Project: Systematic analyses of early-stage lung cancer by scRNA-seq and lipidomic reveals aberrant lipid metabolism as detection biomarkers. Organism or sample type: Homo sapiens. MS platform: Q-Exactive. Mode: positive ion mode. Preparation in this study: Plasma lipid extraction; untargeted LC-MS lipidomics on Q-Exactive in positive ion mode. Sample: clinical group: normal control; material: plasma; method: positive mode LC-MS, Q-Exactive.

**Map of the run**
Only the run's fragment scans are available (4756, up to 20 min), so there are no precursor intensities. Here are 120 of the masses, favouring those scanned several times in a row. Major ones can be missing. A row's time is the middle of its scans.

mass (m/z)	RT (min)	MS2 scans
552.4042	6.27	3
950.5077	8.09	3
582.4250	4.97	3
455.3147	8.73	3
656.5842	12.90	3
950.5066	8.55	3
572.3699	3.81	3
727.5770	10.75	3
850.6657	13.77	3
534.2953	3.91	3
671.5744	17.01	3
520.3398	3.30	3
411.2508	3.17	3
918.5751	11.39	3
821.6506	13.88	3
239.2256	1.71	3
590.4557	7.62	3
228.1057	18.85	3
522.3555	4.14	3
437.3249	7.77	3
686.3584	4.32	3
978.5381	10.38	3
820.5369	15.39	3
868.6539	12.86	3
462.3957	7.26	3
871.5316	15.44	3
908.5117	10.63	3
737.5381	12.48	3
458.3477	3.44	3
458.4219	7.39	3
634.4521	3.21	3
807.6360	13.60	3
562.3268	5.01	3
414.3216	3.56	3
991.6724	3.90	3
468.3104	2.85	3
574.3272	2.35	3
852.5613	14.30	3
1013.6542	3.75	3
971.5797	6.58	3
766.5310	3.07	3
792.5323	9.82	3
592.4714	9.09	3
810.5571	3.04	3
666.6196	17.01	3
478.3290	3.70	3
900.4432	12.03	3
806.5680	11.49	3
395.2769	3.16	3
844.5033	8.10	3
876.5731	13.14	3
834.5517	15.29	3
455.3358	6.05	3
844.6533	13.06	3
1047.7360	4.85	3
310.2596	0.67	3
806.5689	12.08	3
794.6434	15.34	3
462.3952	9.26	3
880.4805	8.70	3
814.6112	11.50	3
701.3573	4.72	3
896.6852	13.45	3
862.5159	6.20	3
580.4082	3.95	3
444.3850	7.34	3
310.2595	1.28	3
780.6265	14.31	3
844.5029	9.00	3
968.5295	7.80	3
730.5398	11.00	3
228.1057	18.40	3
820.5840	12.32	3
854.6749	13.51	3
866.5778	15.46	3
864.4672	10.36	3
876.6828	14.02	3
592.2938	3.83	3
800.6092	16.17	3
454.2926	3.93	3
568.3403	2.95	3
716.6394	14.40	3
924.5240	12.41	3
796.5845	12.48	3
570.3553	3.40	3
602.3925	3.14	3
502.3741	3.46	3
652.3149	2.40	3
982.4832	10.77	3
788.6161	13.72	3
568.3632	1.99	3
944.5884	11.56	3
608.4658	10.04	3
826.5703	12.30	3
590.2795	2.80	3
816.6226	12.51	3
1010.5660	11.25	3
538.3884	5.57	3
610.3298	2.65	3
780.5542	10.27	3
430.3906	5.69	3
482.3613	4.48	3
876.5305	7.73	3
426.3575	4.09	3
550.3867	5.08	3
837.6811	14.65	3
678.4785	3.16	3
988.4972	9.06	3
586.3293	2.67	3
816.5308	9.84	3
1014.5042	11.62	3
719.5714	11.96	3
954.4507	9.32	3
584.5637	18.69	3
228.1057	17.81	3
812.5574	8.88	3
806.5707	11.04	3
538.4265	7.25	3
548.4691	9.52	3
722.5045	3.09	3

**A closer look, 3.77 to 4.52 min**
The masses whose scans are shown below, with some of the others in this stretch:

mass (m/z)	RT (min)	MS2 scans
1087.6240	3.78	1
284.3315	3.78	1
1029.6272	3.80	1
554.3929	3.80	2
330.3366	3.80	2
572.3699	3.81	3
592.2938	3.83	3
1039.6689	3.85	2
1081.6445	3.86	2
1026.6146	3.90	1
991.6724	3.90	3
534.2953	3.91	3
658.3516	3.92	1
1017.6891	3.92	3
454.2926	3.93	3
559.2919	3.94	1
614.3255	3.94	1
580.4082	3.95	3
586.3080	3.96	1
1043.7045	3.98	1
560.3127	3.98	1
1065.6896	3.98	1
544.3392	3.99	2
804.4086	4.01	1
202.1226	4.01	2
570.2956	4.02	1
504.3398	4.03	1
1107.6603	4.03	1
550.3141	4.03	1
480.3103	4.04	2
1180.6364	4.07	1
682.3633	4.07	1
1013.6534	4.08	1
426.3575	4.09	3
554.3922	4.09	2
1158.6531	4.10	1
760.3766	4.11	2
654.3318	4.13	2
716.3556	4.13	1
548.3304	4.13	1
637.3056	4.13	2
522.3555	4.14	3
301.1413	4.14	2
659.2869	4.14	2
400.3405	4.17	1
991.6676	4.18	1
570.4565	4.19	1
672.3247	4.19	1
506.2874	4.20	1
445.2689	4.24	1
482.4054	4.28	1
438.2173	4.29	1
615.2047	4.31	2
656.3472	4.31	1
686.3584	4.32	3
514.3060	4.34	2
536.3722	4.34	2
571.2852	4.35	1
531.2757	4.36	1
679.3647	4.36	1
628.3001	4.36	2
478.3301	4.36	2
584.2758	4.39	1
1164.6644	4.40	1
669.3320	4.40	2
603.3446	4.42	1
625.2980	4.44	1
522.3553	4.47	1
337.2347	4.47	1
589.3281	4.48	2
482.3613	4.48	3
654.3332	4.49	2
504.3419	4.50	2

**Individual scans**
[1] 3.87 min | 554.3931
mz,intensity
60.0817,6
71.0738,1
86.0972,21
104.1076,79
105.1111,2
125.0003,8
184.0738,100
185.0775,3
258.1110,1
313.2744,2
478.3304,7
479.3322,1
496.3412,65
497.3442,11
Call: Ion C26H57N3O7P+, likely [M+NH4]+ of C26H53N2O7P; structure open.
Fragment ions:
60.0817: C3H10N+
86.0972: C5H12N+
104.1076: C5H14NO+
125.0003: C2H6O4P+
478.3304: C24H49NO6P+
496.3412: C24H51NO7P+

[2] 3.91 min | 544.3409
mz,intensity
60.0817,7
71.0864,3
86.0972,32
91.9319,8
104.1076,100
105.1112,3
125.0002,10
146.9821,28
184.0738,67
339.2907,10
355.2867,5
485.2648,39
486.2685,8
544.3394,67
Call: Ion formula probably C26H52NNaO7P+. Likely class: Glycerophospholipids.
Fragment ions:
60.0817: C3H10N+
86.0972: C5H12N+
104.1076: C5H14NO+
146.9821: C2H5NaO4P+
485.2648: C23H43NaO7P+
544.3394: C26H52NNaO7P+ precursor

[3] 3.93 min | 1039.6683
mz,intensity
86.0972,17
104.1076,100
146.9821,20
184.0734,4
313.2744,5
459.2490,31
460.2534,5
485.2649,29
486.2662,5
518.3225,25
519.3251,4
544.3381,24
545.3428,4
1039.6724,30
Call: Likely the lipid LPC 18:2 (C26H50NO7P, [2M+H]+). This ion alone may not settle the call.
Fragment ions:
86.0972: C5H12N+
104.1076: C5H14NO+
313.2744: C19H37O3+
1039.6724: C52H101N2O14P2+ precursor

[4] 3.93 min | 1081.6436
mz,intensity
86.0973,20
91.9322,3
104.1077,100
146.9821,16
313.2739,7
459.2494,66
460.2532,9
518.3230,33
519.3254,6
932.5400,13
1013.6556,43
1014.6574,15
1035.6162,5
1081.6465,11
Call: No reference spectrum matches. No confident formula. Low-mass fragments fit 104.1077 C5H14NO+, 86.0973 C5H12N+. Commonly read as 104.1077 (choline), though other structures fit.

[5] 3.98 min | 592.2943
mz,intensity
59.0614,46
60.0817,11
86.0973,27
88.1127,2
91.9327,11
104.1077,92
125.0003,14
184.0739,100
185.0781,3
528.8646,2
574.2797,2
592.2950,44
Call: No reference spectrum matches. No confident formula. Low-mass fragments fit 104.1077 C5H14NO+, 86.0973 C5H12N+, 60.0817 C3H10N+, 59.0614 C2H7N2+. Commonly read as 104.1077 (choline), though other structures fit.

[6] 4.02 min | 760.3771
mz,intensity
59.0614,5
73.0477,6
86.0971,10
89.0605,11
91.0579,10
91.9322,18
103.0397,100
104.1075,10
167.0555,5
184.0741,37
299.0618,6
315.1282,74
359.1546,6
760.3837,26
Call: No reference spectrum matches. No confident formula. Low-mass fragments fit 104.1075 C5H14NO+, 103.0397 C4H7O3+, 89.0605 C4H9O2+, 86.0971 C5H12N+.

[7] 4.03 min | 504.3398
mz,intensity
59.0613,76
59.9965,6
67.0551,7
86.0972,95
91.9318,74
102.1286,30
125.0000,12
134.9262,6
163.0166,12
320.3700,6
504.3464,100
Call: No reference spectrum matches. No confident formula. Low-mass fragments fit 102.1286 C6H16N+, 86.0972 C5H12N+, 67.0551 C5H7+, 59.0613 C2H7N2+. Commonly read as 86.0972 (leucine or isoleucine immonium), though other structures fit.

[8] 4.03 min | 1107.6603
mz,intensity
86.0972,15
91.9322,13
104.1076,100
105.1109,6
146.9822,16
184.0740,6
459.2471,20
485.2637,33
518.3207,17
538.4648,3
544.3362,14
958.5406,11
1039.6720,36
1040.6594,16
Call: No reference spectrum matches. No confident formula. Low-mass fragments fit 104.1076 C5H14NO+, 86.0972 C5H12N+. Commonly read as 104.1076 (choline), though other structures fit.

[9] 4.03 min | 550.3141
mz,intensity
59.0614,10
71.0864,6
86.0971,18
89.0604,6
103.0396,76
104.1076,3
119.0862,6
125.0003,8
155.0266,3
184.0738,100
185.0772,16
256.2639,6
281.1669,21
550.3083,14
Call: Ion formula probably C26H49NO9P+.
Fragment ions:
71.0864: C5H11+
86.0971: C5H12N+
89.0604: C4H9O2+
103.0396: C4H7O3+
119.0862: C9H11+
125.0003: C2H6O4P+
256.2639: C16H34NO+

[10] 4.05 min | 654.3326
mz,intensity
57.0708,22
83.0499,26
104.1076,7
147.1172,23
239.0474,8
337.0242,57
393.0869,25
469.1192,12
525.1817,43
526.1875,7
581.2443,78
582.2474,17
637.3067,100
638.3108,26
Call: Ion formula probably C33H54NO8P2+.
Possible structures for C33H50O8P2 [M+NH4]+ (probability):
CC(C)(C)c1ccc(OP2(=O)OCC3(CO2)COP(=O)(Oc2ccc(C(C)(C)C)cc2C(C)(C)C)OC3)c(C(C)(C)C)c1: 51%
none of these: 49%
Fragment ions:
57.0708: C4H9+
83.0499: C5H7O+
147.1172: C11H15+
393.0869: C15H23O8P2+
469.1192: C21H27O8P2+
525.1817: C25H35O8P2+
581.2443: C29H43O8P2+
637.3067: C33H51O8P2+

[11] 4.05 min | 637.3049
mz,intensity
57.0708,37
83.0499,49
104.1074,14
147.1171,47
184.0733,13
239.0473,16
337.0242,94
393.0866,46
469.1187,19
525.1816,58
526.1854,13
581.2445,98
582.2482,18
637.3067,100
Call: Ion formula probably C33H51O8P2+.
Fragment ions:
57.0708: C4H9+
83.0499: C5H7O+
147.1171: C11H15+
393.0866: C15H23O8P2+
469.1187: C21H27O8P2+
525.1816: C25H35O8P2+
581.2445: C29H43O8P2+
637.3067: C33H51O8P2+ precursor

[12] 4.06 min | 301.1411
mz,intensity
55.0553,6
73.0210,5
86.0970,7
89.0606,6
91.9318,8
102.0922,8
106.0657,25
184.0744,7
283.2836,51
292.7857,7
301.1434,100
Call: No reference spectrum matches. No confident formula. Low-mass fragments fit 106.0657 C7H8N+, 89.0606 C4H9O2+, 86.0970 C5H12N+, 55.0553 C4H7+.

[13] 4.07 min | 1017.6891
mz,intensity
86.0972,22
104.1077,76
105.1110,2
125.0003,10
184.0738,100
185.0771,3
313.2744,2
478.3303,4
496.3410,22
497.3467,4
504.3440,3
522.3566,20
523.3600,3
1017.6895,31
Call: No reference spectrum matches. No confident formula. Low-mass fragments fit 104.1077 C5H14NO+, 86.0972 C5H12N+. Commonly read as 104.1077 (choline), though other structures fit.

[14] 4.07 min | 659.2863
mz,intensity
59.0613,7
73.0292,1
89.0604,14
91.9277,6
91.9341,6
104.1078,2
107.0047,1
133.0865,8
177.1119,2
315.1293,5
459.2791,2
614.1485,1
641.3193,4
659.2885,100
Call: Tentatively CC(C)(C)c1ccc(OP2(=O)OCC3(CO2)COP(=O)(Oc2ccc(C(C)(C)C)cc2C(C)(C)C)OC3)c(C(C)(C)C)c1 (C33H50O8P2, [M+Na]+). This ion alone may not settle the call.
Fragment ions:
73.0292: C3H5O2+
659.2885: C33H50NaO8P2+ precursor

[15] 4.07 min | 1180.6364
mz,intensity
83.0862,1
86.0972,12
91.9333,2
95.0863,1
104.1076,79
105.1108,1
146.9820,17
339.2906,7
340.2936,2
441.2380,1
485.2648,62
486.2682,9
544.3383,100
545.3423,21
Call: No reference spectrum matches. No confident formula. Low-mass fragments fit 104.1076 C5H14NO+, 86.0972 C5H12N+. Commonly read as 104.1076 (choline), though other structures fit.

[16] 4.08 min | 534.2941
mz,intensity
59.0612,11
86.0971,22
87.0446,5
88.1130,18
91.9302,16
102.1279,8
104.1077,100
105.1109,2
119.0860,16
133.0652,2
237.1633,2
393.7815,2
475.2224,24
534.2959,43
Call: Likely the lipid LPC 16:0 (C24H50NO7P, [M+K]+).
Fragment ions:
86.0971: C5H12N+
87.0446: C4H7O2+
88.1130: C5H14N+
102.1279: C6H16N+
104.1077: C5H14NO+
119.0860: C9H11+
475.2224: C21H41KO7P+
534.2959: C24H50KNO7P+ precursor

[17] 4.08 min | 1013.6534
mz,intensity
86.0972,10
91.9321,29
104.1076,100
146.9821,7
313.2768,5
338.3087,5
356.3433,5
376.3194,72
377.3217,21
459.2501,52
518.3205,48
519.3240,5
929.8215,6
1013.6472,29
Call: The ion is C48H100N2NaO14P2+. This scan alone may not settle the call.
Fragment ions:
86.0972: C5H12N+
104.1076: C5H14NO+
338.3087: C21H40NO2+
376.3194: C22H43NNaO2+

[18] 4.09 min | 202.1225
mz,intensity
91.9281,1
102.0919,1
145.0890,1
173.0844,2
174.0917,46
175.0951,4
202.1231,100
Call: Tentatively 6-ethoxy-2,4-dimethylquinoline, CCOc1ccc2nc(C)cc(C)c2c1 (C13H15NO, [M+H]+).
Possible structures for C13H15NO [M+H]+ (probability):
6-ethoxy-2,4-dimethylquinoline, CCOc1ccc2nc(C)cc(C)c2c1: 66%
none of these: 34%
Fragment ions:
174.0917: C11H12NO+
202.1231: C13H16NO+ precursor

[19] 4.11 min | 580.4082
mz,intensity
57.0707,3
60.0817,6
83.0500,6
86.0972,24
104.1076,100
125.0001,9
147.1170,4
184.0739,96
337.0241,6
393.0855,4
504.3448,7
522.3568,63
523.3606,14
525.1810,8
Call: Ion formula probably C28H59N3O7P+. Likely class: Glycerophospholipids.
Fragment ions:
60.0817: C3H10N+
83.0500: C5H7O+
86.0972: C5H12N+
104.1076: C5H14NO+
147.1170: C11H15+
504.3448: C26H51NO6P+
522.3568: C26H53NO7P+

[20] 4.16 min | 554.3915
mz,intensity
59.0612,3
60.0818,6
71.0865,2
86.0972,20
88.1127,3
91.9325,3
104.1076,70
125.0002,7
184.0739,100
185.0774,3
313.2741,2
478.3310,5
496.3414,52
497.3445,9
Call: Ion C26H57N3O7P+, likely [M+NH4]+ of C26H53N2O7P; structure open.
Fragment ions:
60.0818: C3H10N+
86.0972: C5H12N+
104.1076: C5H14NO+
478.3310: C24H49NO6P+
496.3414: C24H51NO7P+

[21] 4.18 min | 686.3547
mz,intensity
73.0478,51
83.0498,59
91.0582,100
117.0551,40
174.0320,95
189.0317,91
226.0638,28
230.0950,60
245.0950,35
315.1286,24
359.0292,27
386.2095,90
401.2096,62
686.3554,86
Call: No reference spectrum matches. Ranked ion formulas (unconfirmed): C32H57NNaO11S+ 0.12. Low-mass fragments fit 117.0551 C5H9O3+.

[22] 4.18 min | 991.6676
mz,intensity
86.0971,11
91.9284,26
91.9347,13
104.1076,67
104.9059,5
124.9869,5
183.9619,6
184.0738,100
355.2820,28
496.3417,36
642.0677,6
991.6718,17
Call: Likely the lipid LPC 16:0 (C24H50NO7P, [2M+H]+). This ion alone may not settle the call.
Fragment ions:
86.0971: C5H12N+
104.1076: C5H14NO+
991.6718: C48H101N2O14P2+ precursor

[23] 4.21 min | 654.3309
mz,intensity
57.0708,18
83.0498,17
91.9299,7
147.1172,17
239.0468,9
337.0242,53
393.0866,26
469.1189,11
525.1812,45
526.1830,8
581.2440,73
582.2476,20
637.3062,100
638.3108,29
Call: Appears at about the same time as scan 14, and the two masses fit one molecule, C33H50O8P2, as [M+Na]+ there and [M+NH4]+ here. Tentatively CC(C)(C)c1ccc(OP2(=O)OCC3(CO2)COP(=O)(Oc2ccc(C(C)(C)C)cc2C(C)(C)C)OC3)c(C(C)(C)C)c1 (C33H50O8P2, [M+NH4]+).
Possible structures for C33H50O8P2 [M+NH4]+ (probability):
CC(C)(C)c1ccc(OP2(=O)OCC3(CO2)COP(=O)(Oc2ccc(C(C)(C)C)cc2C(C)(C)C)OC3)c(C(C)(C)C)c1: 64%
none of these: 36%
Fragment ions:
57.0708: C4H9+
83.0498: C5H7O+
147.1172: C11H15+
393.0866: C15H23O8P2+
469.1189: C21H27O8P2+
525.1812: C25H35O8P2+
581.2440: C29H43O8P2+
637.3062: C33H51O8P2+

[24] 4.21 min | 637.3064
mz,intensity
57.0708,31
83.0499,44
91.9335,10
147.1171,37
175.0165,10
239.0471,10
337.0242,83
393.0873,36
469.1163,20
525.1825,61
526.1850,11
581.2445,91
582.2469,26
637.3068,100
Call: Elutes with scan 14, and the two masses fit one molecule, C33H50O8P2, as [M+Na]+ there and [M+H]+ here. That would make the ion C33H51O8P2+.
Fragment ions:
57.0708: C4H9+
83.0499: C5H7O+
147.1171: C11H15+
175.0165: C6H8O4P+
393.0873: C15H23O8P2+
525.1825: C25H35O8P2+
581.2445: C29H43O8P2+
637.3068: C33H51O8P2+ precursor

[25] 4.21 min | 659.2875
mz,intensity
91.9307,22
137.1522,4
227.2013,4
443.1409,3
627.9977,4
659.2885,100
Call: Ion formula probably C33H50NaO8P2+. This ion alone may not settle the call.

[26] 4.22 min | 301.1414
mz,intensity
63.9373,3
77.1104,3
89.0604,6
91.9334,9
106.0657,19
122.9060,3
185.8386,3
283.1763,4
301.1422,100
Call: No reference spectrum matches. No confident formula. Low-mass fragments fit 106.0657 C7H8N+, 89.0604 C4H9O2+. Commonly read as 89.0604 (polyethylene glycol unit), though other structures fit.

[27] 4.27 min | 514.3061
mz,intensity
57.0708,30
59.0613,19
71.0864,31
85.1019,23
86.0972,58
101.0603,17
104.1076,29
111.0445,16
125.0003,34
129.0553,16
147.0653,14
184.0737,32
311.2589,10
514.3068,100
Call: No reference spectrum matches. No confident formula. Low-mass fragments fit 104.1076 C5H14NO+, 86.0972 C5H12N+, 85.1019 C6H13+, 71.0864 C5H11+, 59.0613 C2H7N2+, 57.0708 C4H9+. Commonly read as 104.1076 (choline), though other structures fit.

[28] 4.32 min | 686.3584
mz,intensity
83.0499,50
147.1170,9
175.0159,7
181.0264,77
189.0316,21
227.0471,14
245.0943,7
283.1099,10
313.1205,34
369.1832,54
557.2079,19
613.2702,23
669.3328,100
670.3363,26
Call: Ion C34H58NO9P2+, likely [M+NH4]+ of C34H54O9P2; structure open.
Fragment ions:
83.0499: C5H7O+
147.1170: C11H15+
175.0159: C6H8O4P+
181.0264: C5H10O5P+
189.0316: C7H10O4P+
227.0471: C10H12O4P+
245.0943: C11H18O4P+
283.1099: C14H20O4P+
313.1205: C15H22O5P+
369.1832: C19H30O5P+
557.2079: C26H39O9P2+
613.2702: C30H47O9P2+
669.3328: C34H55O9P2+

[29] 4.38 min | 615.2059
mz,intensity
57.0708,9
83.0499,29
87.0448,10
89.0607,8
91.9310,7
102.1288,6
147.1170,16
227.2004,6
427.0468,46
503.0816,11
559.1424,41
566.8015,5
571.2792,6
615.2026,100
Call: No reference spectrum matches. No confident formula. Losses from the precursor: C4H8 to 559.1424. Low-mass fragments fit 102.1288 C6H16N+, 89.0607 C4H9O2+, 87.0448 C4H7O2+, 57.0708 C4H9+. Commonly read as 89.0607 (polyethylene glycol unit), though other structures fit.

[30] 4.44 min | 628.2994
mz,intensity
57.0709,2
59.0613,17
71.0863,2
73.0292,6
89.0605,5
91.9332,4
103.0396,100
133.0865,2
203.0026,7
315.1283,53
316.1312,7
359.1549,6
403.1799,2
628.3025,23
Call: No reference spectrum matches. No confident formula. Low-mass fragments fit 103.0396 C4H7O3+, 73.0292 C3H5O2+, 59.0613 C2H7N2+.

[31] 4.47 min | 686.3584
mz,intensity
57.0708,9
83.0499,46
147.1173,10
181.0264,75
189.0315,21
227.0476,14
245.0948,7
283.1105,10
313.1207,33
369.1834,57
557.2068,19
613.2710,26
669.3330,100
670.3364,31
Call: Ion C34H58NO9P2+, likely [M+NH4]+ of C34H54O9P2; structure open.
Fragment ions:
57.0708: C4H9+
83.0499: C5H7O+
147.1173: C11H15+
181.0264: C5H10O5P+
189.0315: C7H10O4P+
227.0476: C10H12O4P+
245.0948: C11H18O4P+
283.1105: C14H20O4P+
313.1207: C15H22O5P+
369.1834: C19H30O5P+
557.2068: C26H39O9P2+
613.2710: C30H47O9P2+
669.3330: C34H55O9P2+

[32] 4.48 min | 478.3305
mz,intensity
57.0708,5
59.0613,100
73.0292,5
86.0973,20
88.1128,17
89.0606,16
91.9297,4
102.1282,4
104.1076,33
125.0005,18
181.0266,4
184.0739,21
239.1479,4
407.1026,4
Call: Ion formula probably C24H49NO6P+. Likely class: Glycerophospholipids.
Fragment ions:
57.0708: C4H9+
73.0292: C3H5O2+
86.0973: C5H12N+
88.1128: C5H14N+
104.1076: C5H14NO+
125.0005: C2H6O4P+
181.0266: C5H10O5P+

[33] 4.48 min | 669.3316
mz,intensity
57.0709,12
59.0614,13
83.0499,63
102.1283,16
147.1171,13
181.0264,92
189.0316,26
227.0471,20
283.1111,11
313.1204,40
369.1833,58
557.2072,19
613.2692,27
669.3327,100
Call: Appears at about the same time as scan 28, and together they fit one molecule, C34H54O9P2, as [M+NH4]+ there and [M+H]+ here. That would make the ion C34H55O9P2+.
Possible structures for C34H54O9P2 [M+H]+ (probability):
COP(=O)(OCC1(CO)COP(=O)(Oc2ccc(C(C)(C)C)cc2C(C)(C)C)OC1)Oc1ccc(C(C)(C)C)cc1C(C)(C)C (in silico): 19%
none of these: 81%
Fragment ions:
57.0709: C4H9+
83.0499: C5H7O+
147.1171: C11H15+
181.0264: C5H10O5P+
189.0316: C7H10O4P+
227.0471: C10H12O4P+
313.1204: C15H22O5P+
369.1833: C19H30O5P+
557.2072: C26H39O9P2+
613.2692: C30H47O9P2+
669.3327: C34H55O9P2+ precursor

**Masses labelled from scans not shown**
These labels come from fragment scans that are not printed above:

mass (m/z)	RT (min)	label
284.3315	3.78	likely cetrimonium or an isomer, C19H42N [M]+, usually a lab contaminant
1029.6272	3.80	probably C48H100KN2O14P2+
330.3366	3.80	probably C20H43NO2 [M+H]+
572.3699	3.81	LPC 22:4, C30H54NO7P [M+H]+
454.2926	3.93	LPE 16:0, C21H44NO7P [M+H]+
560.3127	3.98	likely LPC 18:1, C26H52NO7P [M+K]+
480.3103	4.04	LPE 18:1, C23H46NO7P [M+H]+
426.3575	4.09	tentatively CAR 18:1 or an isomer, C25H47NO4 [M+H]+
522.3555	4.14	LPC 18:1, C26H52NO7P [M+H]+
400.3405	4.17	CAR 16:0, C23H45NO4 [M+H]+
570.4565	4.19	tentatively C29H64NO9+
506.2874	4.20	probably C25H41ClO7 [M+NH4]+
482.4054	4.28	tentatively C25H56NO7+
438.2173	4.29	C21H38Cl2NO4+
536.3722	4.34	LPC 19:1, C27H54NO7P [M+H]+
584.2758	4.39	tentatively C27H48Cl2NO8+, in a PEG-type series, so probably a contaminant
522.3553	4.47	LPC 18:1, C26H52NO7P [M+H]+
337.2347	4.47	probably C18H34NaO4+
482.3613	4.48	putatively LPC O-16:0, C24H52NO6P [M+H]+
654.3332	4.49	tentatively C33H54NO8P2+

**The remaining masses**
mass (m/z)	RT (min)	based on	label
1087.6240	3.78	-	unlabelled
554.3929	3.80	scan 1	probably C26H53N2O7P [M+NH4]+
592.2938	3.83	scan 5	unlabelled
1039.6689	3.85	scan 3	likely LPC 18:2, C26H50NO7P [2M+H]+
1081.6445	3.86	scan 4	unlabelled
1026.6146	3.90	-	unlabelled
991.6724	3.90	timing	probably [2M+H]+ of the molecule that gives 534.2953 (likely LPC 16:0)
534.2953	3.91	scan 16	likely LPC 16:0, C24H50NO7P [M+K]+
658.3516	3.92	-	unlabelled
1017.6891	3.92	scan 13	unlabelled
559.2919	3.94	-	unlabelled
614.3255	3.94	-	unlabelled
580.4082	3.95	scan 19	tentatively C28H59N3O7P+
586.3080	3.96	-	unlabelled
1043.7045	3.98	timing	probably [2M+H]+ of the molecule that gives 560.3127 (likely LPC 18:1)
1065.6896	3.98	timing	probably [2M+Na]+ of the molecule that gives 560.3127 (likely LPC 18:1)
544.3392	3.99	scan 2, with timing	probably [M+Na]+ of the molecule that gives 560.3127 (likely LPC 18:1)
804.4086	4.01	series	probably an ethoxylated polymer, in a series 44.026 Da apart in neutral mass
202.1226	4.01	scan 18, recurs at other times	tentatively 6-ethoxy-2,4-dimethylquinoline, C13H15NO [M+H]+ (perhaps background, or a peak's tail)
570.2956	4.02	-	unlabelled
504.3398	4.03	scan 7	unlabelled
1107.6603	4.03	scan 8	unlabelled
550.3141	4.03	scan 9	tentatively C26H49NO9P+
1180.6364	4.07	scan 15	unlabelled
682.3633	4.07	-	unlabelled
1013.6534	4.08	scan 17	probably C48H100N2NaO14P2+
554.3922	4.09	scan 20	probably C26H53N2O7P [M+NH4]+
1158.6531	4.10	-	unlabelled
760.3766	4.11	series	probably an ethoxylated polymer, in a series 44.026 Da apart in neutral mass
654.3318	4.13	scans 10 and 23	tentatively CC(C)(C)c1ccc(OP2(=O)OCC3(CO2)COP(=O)(Oc2ccc(C(C)(C)C)cc2C(C)(C)C)OC3)c(C(C)(C)C)c1, C33H50O8P2 [M+NH4]+, usually a lab contaminant
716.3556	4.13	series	probably an ethoxylated polymer, in a series 44.026 Da apart in neutral mass
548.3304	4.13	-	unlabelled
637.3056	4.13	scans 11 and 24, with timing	probably [M+H]+ of the molecule that gives 654.3318 (C33H50O8P2), usually a lab contaminant
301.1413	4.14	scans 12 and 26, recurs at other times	unlabelled (perhaps background, or a peak's tail)
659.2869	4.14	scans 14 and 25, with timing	probably [M+Na]+ of the molecule that gives 654.3318 (C33H50O8P2), usually a lab contaminant
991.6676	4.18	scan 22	likely LPC 16:0, C24H50NO7P [2M+H]+
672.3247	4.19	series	probably an ethoxylated polymer, in a series 44.026 Da apart in neutral mass
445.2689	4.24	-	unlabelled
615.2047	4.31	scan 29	unlabelled
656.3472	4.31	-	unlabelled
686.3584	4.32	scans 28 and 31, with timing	probably [M+NH4]+ of the molecule that gives 669.3320 (C34H54O9P2)
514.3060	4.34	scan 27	unlabelled
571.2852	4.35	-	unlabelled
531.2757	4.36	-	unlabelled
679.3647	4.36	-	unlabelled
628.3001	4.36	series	probably an ethoxylated polymer, in a series 44.026 Da apart in neutral mass
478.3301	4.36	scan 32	tentatively C24H49NO6P+
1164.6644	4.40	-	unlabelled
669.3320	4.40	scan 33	probably C34H54O9P2 [M+H]+
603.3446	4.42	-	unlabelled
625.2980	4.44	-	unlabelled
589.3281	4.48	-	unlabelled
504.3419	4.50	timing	probably [M+Na]+ of the molecule that gives 482.3613 (putatively LPC O-16:0)

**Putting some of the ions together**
- At 3.91 min, 2 masses probably come from one molecule, likely LPC 16:0 (C24H50NO7P): 534.2953 [M+K]+ and 991.6724 [2M+H]+.
- At 3.98 min, 4 masses probably come from one molecule, likely LPC 18:1 (C26H52NO7P): 560.3127 [M+K]+, 544.3392 [M+Na]+, 1043.7045 [2M+H]+ and 1065.6896 [2M+Na]+.
- At 4.13 min, 3 masses probably come from one molecule, tentatively CC(C)(C)c1ccc(OP2(=O)OCC3(CO2)COP(=O)(Oc2ccc(C(C)(C)C)cc2C(C)(C)C)OC3)c(C(C)(C)C)c1 (C33H50O8P2), usually a lab contaminant: 654.3318 [M+NH4]+, 637.3056 [M+H]+ and 659.2869 [M+Na]+.
- At 4.40 min, 2 masses probably come from one molecule, C34H54O9P2: 669.3320 [M+H]+ and 686.3584 [M+NH4]+.
- At 4.48 min, 2 masses probably come from one molecule, putatively LPC O-16:0 (C24H52NO6P): 482.3613 [M+H]+ and 504.3419 [M+Na]+.